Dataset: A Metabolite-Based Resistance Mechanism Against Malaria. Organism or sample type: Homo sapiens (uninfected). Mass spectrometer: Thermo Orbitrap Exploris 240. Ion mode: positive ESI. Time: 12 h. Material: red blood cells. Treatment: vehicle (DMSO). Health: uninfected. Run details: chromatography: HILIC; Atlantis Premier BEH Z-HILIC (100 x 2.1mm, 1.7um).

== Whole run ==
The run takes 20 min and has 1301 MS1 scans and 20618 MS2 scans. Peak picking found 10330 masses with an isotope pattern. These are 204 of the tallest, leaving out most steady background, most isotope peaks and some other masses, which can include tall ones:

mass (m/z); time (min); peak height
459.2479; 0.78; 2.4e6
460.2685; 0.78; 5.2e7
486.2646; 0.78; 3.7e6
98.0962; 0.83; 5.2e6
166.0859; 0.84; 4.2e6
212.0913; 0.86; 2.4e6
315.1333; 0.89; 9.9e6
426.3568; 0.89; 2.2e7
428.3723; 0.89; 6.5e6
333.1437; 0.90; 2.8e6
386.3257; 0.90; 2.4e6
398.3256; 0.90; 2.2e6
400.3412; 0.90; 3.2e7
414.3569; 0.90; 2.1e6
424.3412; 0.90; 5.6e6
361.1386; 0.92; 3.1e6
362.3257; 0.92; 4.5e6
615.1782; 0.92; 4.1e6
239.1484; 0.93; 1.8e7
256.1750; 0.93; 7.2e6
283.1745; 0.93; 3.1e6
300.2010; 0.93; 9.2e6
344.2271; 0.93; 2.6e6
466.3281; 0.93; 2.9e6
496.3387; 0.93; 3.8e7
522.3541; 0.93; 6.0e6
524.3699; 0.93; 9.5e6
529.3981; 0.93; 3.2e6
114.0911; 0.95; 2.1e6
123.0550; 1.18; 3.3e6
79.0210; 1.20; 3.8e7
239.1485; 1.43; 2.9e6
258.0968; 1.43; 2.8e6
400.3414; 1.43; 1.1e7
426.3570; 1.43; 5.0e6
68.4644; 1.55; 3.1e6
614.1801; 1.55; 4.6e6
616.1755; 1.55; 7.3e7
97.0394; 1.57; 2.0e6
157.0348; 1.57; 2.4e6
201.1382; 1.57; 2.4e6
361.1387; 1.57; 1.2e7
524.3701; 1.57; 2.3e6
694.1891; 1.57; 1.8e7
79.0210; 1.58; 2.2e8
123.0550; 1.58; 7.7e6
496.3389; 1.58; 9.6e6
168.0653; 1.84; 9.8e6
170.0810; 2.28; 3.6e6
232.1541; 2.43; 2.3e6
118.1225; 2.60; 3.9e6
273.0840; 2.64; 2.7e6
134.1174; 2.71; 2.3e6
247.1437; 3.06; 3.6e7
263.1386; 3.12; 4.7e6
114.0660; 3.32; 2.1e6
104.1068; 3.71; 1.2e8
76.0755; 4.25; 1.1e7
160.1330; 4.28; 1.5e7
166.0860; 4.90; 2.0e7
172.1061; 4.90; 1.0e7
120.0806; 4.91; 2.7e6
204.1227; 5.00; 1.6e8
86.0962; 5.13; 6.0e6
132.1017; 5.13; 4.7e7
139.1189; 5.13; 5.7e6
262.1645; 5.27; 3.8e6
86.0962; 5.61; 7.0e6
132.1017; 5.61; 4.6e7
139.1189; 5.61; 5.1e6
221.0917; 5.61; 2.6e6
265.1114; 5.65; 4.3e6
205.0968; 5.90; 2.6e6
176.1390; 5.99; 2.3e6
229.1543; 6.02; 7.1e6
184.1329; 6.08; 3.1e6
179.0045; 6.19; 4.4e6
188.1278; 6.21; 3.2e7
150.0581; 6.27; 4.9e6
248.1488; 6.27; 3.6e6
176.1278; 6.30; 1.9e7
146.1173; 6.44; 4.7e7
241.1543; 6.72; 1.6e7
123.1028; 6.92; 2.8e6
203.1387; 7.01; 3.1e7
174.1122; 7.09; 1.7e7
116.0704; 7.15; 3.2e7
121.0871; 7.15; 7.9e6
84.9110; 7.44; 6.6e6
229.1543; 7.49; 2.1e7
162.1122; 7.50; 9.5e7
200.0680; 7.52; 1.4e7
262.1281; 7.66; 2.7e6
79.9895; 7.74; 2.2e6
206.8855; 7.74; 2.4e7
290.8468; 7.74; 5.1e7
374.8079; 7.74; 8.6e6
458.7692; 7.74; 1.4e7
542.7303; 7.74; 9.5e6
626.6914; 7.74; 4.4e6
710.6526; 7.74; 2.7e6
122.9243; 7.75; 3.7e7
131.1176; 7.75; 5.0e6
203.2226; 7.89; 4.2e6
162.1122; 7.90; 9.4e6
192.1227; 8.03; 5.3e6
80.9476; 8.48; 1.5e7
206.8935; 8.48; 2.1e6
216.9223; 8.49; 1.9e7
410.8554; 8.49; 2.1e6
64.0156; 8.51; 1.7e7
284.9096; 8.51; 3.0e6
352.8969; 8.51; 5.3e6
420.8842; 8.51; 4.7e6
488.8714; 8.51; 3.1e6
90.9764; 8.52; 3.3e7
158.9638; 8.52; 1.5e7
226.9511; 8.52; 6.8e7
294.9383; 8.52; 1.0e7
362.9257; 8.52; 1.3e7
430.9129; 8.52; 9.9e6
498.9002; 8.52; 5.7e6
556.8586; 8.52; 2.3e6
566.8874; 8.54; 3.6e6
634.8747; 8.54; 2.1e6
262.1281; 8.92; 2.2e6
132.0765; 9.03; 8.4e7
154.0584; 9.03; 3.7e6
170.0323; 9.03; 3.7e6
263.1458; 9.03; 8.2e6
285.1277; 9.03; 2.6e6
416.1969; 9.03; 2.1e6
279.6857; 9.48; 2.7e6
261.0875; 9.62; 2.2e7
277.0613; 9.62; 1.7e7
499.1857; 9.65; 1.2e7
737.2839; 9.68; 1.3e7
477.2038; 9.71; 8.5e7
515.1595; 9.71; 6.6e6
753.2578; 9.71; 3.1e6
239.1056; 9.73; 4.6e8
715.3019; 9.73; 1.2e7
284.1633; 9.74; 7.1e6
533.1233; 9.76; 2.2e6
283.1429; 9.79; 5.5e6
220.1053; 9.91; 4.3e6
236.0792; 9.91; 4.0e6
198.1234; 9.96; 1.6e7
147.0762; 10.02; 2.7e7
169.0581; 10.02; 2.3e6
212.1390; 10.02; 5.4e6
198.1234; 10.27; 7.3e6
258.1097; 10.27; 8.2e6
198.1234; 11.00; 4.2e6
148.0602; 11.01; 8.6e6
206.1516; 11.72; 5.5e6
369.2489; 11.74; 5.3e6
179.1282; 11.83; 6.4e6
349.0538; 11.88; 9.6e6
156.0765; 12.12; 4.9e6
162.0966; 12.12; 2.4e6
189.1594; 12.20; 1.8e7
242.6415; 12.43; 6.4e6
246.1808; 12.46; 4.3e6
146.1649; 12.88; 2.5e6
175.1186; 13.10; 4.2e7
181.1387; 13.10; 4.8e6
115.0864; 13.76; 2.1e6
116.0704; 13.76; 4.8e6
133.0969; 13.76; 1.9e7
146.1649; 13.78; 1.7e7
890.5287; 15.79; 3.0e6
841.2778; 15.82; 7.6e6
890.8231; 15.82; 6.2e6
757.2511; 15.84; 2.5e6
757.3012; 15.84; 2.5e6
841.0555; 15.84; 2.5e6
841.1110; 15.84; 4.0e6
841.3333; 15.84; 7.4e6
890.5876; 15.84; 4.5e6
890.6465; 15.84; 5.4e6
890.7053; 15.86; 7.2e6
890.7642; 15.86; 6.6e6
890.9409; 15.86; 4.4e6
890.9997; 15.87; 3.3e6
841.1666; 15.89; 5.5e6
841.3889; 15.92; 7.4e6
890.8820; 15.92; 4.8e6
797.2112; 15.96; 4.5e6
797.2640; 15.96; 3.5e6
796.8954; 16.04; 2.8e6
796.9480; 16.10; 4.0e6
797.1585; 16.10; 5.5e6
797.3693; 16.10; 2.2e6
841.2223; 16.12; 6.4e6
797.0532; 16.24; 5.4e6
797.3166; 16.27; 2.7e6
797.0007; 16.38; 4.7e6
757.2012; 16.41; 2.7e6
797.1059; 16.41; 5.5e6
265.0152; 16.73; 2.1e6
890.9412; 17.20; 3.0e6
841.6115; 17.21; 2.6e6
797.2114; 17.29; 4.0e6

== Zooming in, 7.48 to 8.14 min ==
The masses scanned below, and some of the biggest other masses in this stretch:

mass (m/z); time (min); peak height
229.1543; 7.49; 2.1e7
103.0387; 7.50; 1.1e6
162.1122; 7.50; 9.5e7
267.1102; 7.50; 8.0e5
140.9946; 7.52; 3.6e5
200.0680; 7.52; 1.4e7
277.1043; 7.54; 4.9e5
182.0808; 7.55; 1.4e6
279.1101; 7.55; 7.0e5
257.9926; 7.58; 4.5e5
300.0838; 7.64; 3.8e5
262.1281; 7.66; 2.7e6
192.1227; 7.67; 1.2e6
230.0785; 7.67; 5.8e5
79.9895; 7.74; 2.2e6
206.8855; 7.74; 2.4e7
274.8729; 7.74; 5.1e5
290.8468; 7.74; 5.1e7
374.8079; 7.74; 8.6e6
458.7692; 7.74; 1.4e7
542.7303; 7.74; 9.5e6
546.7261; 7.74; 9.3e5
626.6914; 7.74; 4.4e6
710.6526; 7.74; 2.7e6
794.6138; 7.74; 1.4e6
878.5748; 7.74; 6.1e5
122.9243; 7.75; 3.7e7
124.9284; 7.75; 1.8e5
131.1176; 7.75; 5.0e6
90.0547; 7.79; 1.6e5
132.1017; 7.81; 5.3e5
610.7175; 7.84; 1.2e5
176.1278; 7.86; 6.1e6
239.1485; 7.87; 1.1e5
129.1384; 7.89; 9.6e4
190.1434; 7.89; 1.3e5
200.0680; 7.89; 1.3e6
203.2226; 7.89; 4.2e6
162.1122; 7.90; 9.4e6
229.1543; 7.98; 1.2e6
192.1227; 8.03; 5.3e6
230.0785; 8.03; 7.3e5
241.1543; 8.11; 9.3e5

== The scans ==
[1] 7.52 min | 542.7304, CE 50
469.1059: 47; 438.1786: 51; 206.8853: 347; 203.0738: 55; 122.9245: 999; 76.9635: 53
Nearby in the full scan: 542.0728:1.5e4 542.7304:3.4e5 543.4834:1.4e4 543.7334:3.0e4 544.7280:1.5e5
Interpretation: Reads as inorganic or metal-containing ion.

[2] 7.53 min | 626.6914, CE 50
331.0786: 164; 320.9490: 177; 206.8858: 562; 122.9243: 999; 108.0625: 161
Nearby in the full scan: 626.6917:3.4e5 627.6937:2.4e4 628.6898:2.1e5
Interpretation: Reads as inorganic or metal-containing ion.

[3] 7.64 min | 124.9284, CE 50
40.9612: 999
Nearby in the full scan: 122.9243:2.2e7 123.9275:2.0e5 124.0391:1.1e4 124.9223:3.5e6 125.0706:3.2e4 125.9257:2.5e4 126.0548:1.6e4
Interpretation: Reads as inorganic or metal-containing ion. The spectrum may be mixed.

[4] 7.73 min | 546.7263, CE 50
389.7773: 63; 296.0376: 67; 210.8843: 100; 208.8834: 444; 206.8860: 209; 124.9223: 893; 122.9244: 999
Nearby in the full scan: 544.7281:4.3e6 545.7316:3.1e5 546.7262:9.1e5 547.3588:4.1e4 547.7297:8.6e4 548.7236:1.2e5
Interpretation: Reads as inorganic or metal-containing ion.

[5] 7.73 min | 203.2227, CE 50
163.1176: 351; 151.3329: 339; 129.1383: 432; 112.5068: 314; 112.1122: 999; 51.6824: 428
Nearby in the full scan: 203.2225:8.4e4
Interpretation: The ion is C10H27N4+. Some main peaks are unassigned, so the spectrum may be mixed.

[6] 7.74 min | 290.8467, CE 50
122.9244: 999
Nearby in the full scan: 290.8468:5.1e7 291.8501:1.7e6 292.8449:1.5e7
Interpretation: Reads as inorganic or metal-containing ion.

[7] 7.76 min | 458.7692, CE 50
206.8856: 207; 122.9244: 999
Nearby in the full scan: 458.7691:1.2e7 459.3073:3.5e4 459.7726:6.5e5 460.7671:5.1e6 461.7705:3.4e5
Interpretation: Reads as inorganic or metal-containing ion.

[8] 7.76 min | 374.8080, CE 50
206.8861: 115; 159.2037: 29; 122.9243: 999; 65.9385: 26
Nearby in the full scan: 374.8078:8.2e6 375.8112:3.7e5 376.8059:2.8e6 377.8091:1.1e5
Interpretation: Reads as inorganic or metal-containing ion.

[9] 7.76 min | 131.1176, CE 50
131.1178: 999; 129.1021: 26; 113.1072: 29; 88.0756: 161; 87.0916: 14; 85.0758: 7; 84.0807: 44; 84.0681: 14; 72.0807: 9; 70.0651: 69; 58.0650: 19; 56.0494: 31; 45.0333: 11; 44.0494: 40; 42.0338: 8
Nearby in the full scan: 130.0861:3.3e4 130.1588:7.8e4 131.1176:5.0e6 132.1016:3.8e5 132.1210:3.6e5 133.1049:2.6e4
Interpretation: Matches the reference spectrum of 1-Piperazineethanol. Formula C6H14N2O, ion [M+H]+, structure OCCN1CCNCC1.
Fragment ions: m/z 42.0338 C2H4N+; m/z 44.0494 C2H6N+; m/z 45.0333 C2H5O+; m/z 56.0494 C3H6N+; m/z 58.0650 C3H8N+; m/z 70.0651 C4H8N+; m/z 72.0807 C4H10N+; m/z 84.0807 C5H10N+; m/z 85.0758 C4H9N2+; m/z 87.0916 C4H11N2+; m/z 88.0756 C4H10NO+; m/z 113.1072 C6H13N2+; m/z 131.1178 precursor

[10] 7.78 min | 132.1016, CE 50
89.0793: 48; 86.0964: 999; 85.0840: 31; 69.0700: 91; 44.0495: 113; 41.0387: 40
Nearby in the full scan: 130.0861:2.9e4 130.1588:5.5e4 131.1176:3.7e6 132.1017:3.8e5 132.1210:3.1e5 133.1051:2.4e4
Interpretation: [M+H]+ of C6H13NO2; probably Leucine, CC(C)CC(N)C(=O)O or a near isomer. Class: Carboxylic acids and derivatives.
Fragment ions: m/z 41.0387 C3H5+; m/z 44.0495 C2H6N+; m/z 69.0700 C5H9+; m/z 86.0964 C5H12N+

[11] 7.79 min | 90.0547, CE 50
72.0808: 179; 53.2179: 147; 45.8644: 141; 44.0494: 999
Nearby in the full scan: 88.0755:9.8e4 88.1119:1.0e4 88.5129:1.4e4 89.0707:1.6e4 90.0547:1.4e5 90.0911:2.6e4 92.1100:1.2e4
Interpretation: Tentatively Alanine, CC(N)C(=O)O (C3H7NO2, [M+H]+). Class: Carboxylic acids and derivatives.
Fragment ions: m/z 44.0494 C2H6N+
Chance of each structure for C3H7NO2 [M+H]+: Alanine, CC(N)C(=O)O 51%; Sarcosine, CNCC(=O)O 13%; not listed 36%

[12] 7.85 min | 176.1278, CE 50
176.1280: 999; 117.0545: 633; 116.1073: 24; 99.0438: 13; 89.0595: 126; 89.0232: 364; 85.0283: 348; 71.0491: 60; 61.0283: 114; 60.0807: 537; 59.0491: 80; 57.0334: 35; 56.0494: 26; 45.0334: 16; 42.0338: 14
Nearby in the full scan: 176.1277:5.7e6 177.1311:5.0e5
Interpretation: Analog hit: Carnitine | C[N+](C)(C)CC(O)CC(=O)[O-] | [M+H]+ | delta +14.0157 | +CH2. (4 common, 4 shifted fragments) That gives C8H17NO3 ([M+H]+). Treat the relationship as a lead only.
Fragment ions: m/z 57.0334 C3H5O+; m/z 60.0807 C3H10N+; m/z 61.0283 C2H5O2+; m/z 71.0491 C4H7O+; m/z 85.0283 C4H5O2+; m/z 99.0438 C5H7O2+; m/z 116.1073 C6H14NO+; m/z 117.0545 C5H9O3+; m/z 176.1280 precursor

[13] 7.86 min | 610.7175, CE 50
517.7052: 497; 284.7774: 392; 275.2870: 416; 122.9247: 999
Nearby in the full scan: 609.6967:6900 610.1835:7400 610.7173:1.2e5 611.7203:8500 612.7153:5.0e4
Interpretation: Reads as inorganic or metal-containing ion.

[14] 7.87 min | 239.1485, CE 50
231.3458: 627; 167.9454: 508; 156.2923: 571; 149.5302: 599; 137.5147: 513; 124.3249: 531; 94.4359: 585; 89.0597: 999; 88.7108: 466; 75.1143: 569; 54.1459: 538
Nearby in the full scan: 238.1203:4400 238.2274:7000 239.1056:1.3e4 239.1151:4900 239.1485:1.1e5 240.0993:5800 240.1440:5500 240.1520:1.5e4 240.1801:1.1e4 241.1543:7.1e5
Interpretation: The ion is C10H23O6+. This scan alone may not settle the call. Some main peaks are unassigned, so the spectrum may be mixed.

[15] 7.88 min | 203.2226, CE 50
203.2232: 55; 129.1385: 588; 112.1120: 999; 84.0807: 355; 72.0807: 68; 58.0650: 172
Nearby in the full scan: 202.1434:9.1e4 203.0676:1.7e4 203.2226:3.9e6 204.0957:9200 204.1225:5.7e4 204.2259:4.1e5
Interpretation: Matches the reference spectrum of Spermine. Formula C10H26N4, ion [M+H]+, structure C(CCCNCCCN)NCCCN. Stereochemistry is not determined. Class: Organic nitrogen compounds > Organonitrogen compounds.
Fragment ions: m/z 58.0650 C3H8N+; m/z 72.0807 C4H10N+; m/z 84.0807 C5H10N+; m/z 129.1385 C7H17N2+ (piece *CCCCNCCCN); m/z 203.2232 precursor

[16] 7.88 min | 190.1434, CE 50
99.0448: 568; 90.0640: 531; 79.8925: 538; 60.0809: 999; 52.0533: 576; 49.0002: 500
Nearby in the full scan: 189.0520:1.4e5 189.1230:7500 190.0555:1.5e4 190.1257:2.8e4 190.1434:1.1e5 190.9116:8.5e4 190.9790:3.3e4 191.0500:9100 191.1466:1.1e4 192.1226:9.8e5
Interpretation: C9H20NO3+; most likely C9H19NO3 as [M+H]+. No structure assigned.

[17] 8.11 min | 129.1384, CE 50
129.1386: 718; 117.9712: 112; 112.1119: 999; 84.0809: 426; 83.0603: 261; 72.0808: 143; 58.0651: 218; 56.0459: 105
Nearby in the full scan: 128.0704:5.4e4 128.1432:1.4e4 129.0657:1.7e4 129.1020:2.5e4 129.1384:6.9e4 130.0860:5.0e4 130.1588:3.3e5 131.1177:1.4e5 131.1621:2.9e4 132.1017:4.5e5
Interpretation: This mass peaks at the same time as that of scan 15, which has this ion among its fragments, so it may be a piece broken off in the ion source. From this scan alone: The ion is C7H17N2+. Class: Organonitrogen compounds. May be an in-source fragment.
Fragment ions: m/z 58.0651 C3H8N+; m/z 72.0808 C4H10N+; m/z 84.0809 C5H10N+; m/z 112.1119 C7H14N+; m/z 129.1386 precursor

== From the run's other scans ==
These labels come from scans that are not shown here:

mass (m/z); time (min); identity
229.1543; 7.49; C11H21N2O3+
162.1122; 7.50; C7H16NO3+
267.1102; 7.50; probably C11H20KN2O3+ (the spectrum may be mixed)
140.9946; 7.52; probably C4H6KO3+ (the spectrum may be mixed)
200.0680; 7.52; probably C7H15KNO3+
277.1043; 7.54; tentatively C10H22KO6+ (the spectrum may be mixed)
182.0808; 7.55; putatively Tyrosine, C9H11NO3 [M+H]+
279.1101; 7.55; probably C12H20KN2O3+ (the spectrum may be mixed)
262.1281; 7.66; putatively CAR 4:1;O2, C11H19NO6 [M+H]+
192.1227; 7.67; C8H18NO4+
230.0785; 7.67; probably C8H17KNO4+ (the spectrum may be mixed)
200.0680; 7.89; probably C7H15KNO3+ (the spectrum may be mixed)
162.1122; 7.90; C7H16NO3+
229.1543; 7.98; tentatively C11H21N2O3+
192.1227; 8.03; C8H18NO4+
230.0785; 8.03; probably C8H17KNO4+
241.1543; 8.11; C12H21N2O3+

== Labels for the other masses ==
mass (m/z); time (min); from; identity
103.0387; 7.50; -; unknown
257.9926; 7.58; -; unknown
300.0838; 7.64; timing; probably [M+K]+ of the molecule that gives 262.1281 (putatively CAR 4:1;O2)
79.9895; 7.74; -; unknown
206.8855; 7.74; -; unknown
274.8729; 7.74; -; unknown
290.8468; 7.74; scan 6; probably an inorganic or metal-containing ion
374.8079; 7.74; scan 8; probably an inorganic or metal-containing ion
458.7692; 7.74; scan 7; probably an inorganic or metal-containing ion
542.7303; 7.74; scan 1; probably an inorganic or metal-containing ion
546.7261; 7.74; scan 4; probably an inorganic or metal-containing ion
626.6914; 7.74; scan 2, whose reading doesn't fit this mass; unknown
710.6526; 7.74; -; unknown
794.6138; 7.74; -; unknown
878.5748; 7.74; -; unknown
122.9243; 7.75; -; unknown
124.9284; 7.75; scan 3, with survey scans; probably an isotope peak of 122.9243
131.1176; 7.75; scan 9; putatively 1-Piperazineethanol, C6H14N2O [M+H]+, usually a lab contaminant
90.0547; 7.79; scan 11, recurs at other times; tentatively Alanine, C3H7NO2 [M+H]+ (perhaps background, or a peak's tail)
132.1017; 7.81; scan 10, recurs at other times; likely Leucine or an isomer, C6H13NO2 [M+H]+ (perhaps background, or a peak's tail)
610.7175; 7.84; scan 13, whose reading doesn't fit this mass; unknown
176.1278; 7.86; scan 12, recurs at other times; probably C8H17NO3 [M+H]+ (perhaps background, or a peak's tail)
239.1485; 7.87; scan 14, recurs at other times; probably C10H23O6+ (the spectrum may be mixed) (perhaps background, or a peak's tail)
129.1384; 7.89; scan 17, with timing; C7H17N2+, probably an in-source fragment of the molecule that gives 203.2226 (putatively Spermine)
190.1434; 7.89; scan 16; probably C9H19NO3 [M+H]+
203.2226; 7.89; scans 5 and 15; putatively Spermine, C10H26N4 [M+H]+

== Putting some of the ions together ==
- At 7.66 min, 2 masses probably come from one molecule, putatively CAR 4:1;O2 (C11H19NO6): 262.1281 [M+H]+ and 300.0838 [M+K]+.
- At 7.89 min, 2 masses probably come from one molecule, putatively Spermine (C10H26N4): 203.2226 [M+H]+ and 129.1384 fragment.